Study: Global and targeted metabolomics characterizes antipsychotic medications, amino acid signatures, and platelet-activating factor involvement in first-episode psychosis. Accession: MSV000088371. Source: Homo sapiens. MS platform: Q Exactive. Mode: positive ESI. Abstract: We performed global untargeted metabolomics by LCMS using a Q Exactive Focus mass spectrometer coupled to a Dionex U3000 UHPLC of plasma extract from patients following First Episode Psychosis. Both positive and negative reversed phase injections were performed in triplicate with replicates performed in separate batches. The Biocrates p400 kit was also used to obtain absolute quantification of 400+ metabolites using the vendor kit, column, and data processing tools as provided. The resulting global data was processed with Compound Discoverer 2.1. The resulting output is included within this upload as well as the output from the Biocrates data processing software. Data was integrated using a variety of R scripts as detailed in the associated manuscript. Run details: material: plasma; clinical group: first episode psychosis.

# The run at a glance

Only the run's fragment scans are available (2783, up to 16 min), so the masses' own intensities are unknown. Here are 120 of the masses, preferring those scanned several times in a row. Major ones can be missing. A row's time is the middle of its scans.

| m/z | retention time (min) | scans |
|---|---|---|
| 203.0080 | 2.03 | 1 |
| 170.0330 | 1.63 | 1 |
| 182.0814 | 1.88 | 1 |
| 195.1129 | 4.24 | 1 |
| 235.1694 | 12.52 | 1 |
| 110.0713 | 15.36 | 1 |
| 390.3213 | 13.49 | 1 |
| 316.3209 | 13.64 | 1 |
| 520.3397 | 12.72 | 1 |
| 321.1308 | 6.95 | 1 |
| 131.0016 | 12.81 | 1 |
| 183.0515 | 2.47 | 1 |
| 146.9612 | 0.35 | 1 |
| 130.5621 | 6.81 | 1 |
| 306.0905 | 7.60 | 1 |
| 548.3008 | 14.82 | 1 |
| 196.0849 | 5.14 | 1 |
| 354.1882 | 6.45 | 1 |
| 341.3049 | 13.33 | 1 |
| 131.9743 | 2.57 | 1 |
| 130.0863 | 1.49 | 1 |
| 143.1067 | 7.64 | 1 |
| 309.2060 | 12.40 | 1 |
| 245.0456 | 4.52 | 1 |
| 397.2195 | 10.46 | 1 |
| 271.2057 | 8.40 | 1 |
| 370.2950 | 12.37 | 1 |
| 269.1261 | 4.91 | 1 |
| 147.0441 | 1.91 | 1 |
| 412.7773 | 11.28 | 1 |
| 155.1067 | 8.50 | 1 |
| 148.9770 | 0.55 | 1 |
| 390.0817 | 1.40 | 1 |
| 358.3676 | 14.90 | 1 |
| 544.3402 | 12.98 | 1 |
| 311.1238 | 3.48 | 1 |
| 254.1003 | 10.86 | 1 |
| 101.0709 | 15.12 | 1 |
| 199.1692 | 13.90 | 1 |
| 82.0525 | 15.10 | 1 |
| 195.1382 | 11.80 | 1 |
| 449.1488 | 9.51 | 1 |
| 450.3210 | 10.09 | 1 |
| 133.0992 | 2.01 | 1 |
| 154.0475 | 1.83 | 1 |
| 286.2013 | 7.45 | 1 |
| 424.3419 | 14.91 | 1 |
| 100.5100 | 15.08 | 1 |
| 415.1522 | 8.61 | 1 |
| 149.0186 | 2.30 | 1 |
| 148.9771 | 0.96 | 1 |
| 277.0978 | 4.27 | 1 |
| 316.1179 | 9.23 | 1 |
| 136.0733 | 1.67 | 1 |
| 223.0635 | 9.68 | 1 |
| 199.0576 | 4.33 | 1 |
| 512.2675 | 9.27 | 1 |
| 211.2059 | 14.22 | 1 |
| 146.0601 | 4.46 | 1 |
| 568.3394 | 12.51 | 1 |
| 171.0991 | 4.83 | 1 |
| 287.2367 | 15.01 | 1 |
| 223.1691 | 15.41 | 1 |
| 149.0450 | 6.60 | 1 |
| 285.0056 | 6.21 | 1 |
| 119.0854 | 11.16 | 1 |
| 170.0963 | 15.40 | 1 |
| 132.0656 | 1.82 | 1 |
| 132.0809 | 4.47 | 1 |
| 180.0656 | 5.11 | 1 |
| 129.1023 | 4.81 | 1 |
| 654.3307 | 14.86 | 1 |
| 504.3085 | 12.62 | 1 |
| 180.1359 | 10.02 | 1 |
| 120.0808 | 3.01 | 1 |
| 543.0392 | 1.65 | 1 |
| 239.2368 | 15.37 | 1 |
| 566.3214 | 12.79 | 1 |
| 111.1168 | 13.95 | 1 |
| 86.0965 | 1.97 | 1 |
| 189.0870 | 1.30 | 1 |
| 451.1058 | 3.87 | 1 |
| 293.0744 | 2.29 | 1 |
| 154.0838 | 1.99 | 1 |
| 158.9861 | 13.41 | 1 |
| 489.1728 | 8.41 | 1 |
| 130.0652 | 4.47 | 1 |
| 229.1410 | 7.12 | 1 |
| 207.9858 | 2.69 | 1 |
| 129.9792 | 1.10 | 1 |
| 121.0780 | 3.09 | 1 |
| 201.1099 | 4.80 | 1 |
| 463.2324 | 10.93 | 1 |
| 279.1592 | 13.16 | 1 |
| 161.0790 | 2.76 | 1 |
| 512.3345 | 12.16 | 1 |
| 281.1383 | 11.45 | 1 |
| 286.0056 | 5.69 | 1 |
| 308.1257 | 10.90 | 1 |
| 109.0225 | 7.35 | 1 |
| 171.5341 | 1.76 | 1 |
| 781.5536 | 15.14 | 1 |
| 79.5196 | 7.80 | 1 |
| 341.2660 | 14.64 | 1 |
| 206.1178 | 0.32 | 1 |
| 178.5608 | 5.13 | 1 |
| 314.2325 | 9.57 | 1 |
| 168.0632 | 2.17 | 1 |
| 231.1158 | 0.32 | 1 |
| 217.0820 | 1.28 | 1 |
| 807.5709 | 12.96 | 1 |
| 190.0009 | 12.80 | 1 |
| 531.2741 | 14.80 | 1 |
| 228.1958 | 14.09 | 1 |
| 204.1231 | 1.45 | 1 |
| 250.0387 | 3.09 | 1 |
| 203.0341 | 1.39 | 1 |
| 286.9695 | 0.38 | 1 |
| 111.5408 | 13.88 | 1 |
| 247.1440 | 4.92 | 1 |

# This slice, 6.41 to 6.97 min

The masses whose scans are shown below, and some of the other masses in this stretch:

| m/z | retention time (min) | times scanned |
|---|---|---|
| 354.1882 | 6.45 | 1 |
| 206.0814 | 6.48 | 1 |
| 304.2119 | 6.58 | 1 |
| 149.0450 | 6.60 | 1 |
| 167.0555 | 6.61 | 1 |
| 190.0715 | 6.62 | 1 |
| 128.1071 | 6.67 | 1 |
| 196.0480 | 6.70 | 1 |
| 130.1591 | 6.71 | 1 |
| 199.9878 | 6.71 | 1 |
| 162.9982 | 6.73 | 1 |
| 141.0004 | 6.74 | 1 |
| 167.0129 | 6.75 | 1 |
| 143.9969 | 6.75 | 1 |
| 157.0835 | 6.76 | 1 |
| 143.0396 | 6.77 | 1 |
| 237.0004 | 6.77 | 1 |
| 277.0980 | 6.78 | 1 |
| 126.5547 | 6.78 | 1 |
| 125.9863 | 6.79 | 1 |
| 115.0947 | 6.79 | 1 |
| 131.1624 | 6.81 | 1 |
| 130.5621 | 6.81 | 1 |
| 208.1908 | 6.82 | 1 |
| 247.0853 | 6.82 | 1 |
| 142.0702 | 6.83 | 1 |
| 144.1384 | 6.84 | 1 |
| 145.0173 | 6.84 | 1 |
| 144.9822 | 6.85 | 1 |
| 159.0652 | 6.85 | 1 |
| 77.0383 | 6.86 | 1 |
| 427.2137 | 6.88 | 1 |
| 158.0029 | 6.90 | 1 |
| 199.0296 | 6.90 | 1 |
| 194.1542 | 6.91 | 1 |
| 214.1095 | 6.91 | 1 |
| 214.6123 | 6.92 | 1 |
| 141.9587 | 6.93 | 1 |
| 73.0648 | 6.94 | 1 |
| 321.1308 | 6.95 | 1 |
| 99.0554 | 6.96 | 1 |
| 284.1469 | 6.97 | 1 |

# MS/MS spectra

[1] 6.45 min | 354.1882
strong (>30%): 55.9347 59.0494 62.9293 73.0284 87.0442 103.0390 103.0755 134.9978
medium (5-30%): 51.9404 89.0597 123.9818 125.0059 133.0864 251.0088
Small ions: 133.0864 C6H13O3+, 103.0755 C5H11O2+, 103.0390 C4H7O3+, 89.0597 C4H9O2+, 87.0442 C4H7O2+, 73.0284 C3H5O2+, 59.0494 C3H7O+. Commonly read as 133.0864 (polyethylene glycol unit), 89.0597 (polyethylene glycol unit), though other structures fit. Formula: undetermined. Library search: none.

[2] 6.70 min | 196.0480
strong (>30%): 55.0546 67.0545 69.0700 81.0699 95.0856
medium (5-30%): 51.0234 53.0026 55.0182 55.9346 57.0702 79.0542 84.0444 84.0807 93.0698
Small ions: 84.0444 C4H6NO+, 55.0182 C3H3O+, 51.0234 C4H3+. Commonly read as 84.0444 (glutamate or glutamine fragment), though other structures fit. Formula: undetermined. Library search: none.

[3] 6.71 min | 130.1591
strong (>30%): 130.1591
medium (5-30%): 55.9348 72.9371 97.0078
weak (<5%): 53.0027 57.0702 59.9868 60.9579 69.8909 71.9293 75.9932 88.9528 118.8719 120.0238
Best ion formula, uncertain: C8H20N+. A better scan would help confirm this.

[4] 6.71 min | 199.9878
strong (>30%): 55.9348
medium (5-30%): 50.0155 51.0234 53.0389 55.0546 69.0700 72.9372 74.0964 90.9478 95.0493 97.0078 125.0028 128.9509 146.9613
Probably not a sample metabolite as such: iron adduct ion, FeC5H8N2O3+.

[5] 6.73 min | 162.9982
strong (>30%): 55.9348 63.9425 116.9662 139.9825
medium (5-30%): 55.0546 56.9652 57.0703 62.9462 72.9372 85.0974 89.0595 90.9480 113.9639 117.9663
Likely inorganic or metal-containing ion.

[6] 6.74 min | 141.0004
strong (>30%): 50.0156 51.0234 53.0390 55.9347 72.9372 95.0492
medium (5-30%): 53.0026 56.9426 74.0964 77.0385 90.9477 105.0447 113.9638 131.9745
Ion formula C6H5O2S+; adduct and structure open. Much of the strong signal is not assigned to this ion.

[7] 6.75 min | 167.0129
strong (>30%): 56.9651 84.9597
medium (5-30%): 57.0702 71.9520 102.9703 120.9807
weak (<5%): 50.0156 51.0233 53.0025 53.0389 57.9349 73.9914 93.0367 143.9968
Likely inorganic or metal-containing ion.

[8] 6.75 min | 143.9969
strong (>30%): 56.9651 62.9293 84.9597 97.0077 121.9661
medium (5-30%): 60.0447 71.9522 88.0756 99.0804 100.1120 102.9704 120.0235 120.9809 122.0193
Likely inorganic or metal-containing ion. A better scan would help confirm this.

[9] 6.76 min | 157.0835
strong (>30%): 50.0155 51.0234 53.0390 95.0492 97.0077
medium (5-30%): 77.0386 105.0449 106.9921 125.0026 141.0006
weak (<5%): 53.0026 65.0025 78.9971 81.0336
Best ion formula, uncertain: C6H14NaO3+. This spectrum alone may not be enough to confirm it.

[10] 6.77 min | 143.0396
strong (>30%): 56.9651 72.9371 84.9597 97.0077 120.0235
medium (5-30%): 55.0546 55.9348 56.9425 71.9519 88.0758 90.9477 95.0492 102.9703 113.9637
Small ions: 95.0492 C6H7O+. Formula: undetermined. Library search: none.

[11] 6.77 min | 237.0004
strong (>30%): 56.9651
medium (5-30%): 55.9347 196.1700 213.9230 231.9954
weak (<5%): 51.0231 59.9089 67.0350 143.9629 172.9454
Likely inorganic or metal-containing ion.

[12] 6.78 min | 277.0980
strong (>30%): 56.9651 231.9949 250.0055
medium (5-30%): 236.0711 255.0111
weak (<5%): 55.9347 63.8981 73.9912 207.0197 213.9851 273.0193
Probably not a sample metabolite as such: calcium adduct ion, CaC14H18N2Na+.

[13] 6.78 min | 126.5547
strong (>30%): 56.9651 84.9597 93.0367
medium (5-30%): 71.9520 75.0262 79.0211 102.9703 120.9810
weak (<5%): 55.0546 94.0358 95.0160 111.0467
Likely inorganic or metal-containing ion.

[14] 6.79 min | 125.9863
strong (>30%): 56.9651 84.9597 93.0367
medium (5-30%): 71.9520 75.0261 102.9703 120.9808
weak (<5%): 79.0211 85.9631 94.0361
Likely inorganic or metal-containing ion.

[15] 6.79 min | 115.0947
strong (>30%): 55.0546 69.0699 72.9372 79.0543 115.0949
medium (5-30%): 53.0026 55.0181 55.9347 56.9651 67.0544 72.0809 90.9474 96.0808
Tentatively Caprolactam, OC1=NCCCCC1 (C6H11NO, [M+H]+). What was isolated is the M+1 isotope of that ion.

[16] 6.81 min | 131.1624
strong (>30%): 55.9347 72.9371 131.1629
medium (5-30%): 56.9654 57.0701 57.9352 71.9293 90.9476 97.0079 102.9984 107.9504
Best ion formula, uncertain: C8H20N+. What was isolated is the M+1 isotope of that ion.

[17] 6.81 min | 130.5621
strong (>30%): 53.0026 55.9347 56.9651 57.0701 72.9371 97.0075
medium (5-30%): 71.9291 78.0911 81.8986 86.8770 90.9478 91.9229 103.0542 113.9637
Likely inorganic or metal-containing ion.

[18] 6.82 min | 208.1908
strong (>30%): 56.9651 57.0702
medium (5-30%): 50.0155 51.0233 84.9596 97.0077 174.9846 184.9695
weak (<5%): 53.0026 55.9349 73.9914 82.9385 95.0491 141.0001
Formula: undetermined. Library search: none.

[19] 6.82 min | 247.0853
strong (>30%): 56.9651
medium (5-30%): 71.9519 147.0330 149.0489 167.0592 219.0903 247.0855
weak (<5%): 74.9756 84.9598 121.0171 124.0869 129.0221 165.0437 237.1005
Probably not a sample metabolite as such: calcium adduct ion, CaC9H19O5+.

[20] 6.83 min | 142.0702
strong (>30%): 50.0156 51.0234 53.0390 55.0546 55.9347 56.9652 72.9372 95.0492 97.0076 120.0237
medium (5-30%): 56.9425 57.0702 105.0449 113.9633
Small ions: 57.0702 C4H9+, 55.0546 C4H7+, 53.0390 C4H5+, 51.0234 C4H3+. Formula: undetermined. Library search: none.

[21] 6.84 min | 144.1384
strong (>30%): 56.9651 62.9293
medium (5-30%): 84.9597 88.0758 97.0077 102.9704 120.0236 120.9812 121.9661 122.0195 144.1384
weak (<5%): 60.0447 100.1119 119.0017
Ion formula C8H18NO+; adduct and structure open. Much of the strong signal is not assigned to this ion.

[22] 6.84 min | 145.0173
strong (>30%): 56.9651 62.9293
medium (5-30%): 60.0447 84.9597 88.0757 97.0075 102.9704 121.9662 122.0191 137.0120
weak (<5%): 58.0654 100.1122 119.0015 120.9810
Formula: undetermined. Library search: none.

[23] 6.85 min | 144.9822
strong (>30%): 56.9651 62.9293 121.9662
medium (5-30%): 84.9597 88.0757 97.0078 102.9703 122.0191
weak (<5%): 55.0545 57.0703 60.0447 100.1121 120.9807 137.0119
Likely inorganic or metal-containing ion.

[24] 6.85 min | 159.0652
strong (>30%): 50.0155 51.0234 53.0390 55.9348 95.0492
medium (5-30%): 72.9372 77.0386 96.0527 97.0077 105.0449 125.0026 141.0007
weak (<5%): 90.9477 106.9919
Likely formula C7H10O4 ([M+H]+, ion C7H11O4+).
Annotated peaks:
95.0492: C6H7O+ (CH2O2 + H2O lost)
77.0386: C6H5+
53.0390: C4H5+ (C3H6O4 lost)
51.0234: C4H3+ (C3H8O4 lost)
50.0155: C4H2+•

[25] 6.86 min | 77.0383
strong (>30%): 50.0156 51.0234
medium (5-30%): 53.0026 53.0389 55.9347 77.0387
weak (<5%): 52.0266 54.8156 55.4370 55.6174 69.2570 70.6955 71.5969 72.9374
Best ion formula, uncertain: C6H5+.
Annotated peaks:
77.0387: precursor
51.0234: C4H3+ (C2H2 lost)
50.0156: C4H2+•
Candidates for C6H6O [M+H-H2O]+, with the chance of each:
Phenol, Oc1ccccc1 0.40
none of these 0.60

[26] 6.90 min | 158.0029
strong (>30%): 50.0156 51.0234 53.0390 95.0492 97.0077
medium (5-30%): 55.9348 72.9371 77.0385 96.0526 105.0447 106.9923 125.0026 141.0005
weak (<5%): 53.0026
Formula: undetermined. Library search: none.

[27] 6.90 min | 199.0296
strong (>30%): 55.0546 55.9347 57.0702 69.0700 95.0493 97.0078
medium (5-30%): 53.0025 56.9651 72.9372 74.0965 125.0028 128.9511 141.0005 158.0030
Formula: undetermined. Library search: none.

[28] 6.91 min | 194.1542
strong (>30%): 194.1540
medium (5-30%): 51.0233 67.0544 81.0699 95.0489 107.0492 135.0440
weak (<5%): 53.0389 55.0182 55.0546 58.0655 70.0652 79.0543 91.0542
Best ion formula, uncertain: C12H20NO+.
Annotated peaks:
194.1540: precursor
107.0492: C7H7O+ (C5H13N lost)
95.0489: C6H7O+ (C6H13N lost)
91.0542: C7H7+ (C5H13NO lost)
81.0699: C6H9+ (C6H11NO lost)
79.0543: C6H7+ (C6H13NO lost)
70.0652: C4H8N+ (C8H12O lost)
67.0544: C5H7+ (C7H13NO lost)
58.0655: C3H8N+ (C9H12O lost)
55.0546: C4H7+ (C8H13NO lost)
55.0182: C3H3O+ (C9H17N lost)
53.0389: C4H5+ (C8H15NO lost)
51.0233: C4H3+ (C8H17NO lost)
Candidates for C12H19NO [M+H]+, with the chance of each:
1-aminododeca-2,6,8,10-tetraen-5-ol, CC=CC=CC=CC(O)CC=CCN 0.13
3-[(6,6-dimethyl-2-bicyclo[3.1.1]hept-2-enyl)oxy]azetidine, CC1(C)C2CC=C(OC3CNC3)C1C2 0.04
none of these 0.83

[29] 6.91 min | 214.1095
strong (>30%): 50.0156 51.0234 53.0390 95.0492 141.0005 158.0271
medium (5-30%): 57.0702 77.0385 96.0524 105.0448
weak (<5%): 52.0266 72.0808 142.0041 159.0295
Small ions: 105.0448 C6H5N2+, 77.0385 C6H5+, 57.0702 C4H9+, 53.0390 C4H5+, 51.0234 C4H3+. Formula: undetermined. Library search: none.

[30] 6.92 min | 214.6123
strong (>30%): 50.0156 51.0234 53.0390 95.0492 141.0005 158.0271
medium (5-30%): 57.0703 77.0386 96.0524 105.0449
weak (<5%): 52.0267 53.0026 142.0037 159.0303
Formula: undetermined. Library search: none.

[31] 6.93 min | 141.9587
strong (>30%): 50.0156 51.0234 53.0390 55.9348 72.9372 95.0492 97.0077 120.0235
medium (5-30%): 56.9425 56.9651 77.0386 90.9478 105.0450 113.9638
Probably not a sample metabolite as such: iron adduct ion, FeC3H4NO2+.

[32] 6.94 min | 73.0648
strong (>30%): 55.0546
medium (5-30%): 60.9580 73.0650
Likely formula C4H8O ([M+H]+, ion C4H9O+).
Annotated peaks:
73.0650: precursor
55.0546: C4H7+ (H2O lost)
Candidates for C4H8O [M+H]+, with the chance of each:
Tetrahydrofuran, C1CCOC1 0.34
Butanone, CCC(C)=O 0.08
2-methylpropanal, CC(C)C=O 0.06
Cyclobutanol, OC1CCC1 0.03
none of these 0.49

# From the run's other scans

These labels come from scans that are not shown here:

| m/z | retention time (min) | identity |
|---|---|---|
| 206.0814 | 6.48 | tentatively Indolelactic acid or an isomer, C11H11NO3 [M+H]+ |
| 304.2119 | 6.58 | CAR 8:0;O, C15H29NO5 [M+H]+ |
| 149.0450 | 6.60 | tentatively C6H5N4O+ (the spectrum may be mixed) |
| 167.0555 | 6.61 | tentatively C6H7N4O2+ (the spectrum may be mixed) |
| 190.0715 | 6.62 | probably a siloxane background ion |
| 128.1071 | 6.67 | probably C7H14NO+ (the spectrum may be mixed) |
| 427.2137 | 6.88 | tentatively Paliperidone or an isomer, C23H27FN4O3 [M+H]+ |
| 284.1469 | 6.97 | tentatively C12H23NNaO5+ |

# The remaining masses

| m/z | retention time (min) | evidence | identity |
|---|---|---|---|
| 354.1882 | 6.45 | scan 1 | unknown |
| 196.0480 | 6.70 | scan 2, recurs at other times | unknown (perhaps background, or a peak's tail) |
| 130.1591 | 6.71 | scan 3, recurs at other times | tentatively C8H20N+ (perhaps background, or a peak's tail) |
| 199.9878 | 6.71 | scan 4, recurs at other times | probably an iron adduct ion (perhaps background, or a peak's tail) |
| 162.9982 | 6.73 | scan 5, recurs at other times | probably an inorganic or metal-containing ion (perhaps background, or a peak's tail) |
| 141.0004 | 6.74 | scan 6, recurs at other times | probably C6H5O2S+ (the spectrum may be mixed) (perhaps background, or a peak's tail) |
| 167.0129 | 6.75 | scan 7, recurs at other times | probably an inorganic or metal-containing ion (perhaps background, or a peak's tail) |
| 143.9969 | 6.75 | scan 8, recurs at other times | probably an inorganic or metal-containing ion (perhaps background, or a peak's tail) |
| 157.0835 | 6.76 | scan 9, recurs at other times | tentatively C6H14NaO3+ (perhaps background, or a peak's tail) |
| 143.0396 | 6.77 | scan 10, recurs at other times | unknown (perhaps background, or a peak's tail) |
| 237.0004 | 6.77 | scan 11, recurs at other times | probably an inorganic or metal-containing ion (perhaps background, or a peak's tail) |
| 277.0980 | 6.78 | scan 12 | probably a calcium adduct ion |
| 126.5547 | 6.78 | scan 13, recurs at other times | probably an inorganic or metal-containing ion (perhaps background, or a peak's tail) |
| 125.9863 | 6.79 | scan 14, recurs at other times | probably an inorganic or metal-containing ion (perhaps background, or a peak's tail) |
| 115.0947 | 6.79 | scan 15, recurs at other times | perhaps an isotope peak of C6H12NO+ (perhaps background, or a peak's tail) |
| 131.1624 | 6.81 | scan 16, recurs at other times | perhaps an isotope peak of C8H20N+ (perhaps background, or a peak's tail) |
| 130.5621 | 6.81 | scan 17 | probably an inorganic or metal-containing ion |
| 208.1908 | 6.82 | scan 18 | unknown |
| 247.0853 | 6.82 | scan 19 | probably a calcium adduct ion |
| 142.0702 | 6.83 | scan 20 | unknown |
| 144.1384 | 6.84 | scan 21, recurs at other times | probably C8H18NO+ (the spectrum may be mixed) (perhaps background, or a peak's tail) |
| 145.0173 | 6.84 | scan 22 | unknown |
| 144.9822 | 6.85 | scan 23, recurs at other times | probably an inorganic or metal-containing ion (perhaps background, or a peak's tail) |
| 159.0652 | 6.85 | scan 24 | probably C7H10O4 [M+H]+ |
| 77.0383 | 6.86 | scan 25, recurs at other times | tentatively C6H5+ (perhaps background, or a peak's tail) |
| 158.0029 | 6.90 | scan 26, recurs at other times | unknown (perhaps background, or a peak's tail) |
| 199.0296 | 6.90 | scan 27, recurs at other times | unknown (perhaps background, or a peak's tail) |
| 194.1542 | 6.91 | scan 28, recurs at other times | tentatively C12H20NO+ (perhaps background, or a peak's tail) |
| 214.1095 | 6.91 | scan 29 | unknown |
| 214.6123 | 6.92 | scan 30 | unknown |
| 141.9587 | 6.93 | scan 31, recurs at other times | probably an iron adduct ion (perhaps background, or a peak's tail) |
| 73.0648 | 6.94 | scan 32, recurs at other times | probably C4H8O [M+H]+ (perhaps background, or a peak's tail) |
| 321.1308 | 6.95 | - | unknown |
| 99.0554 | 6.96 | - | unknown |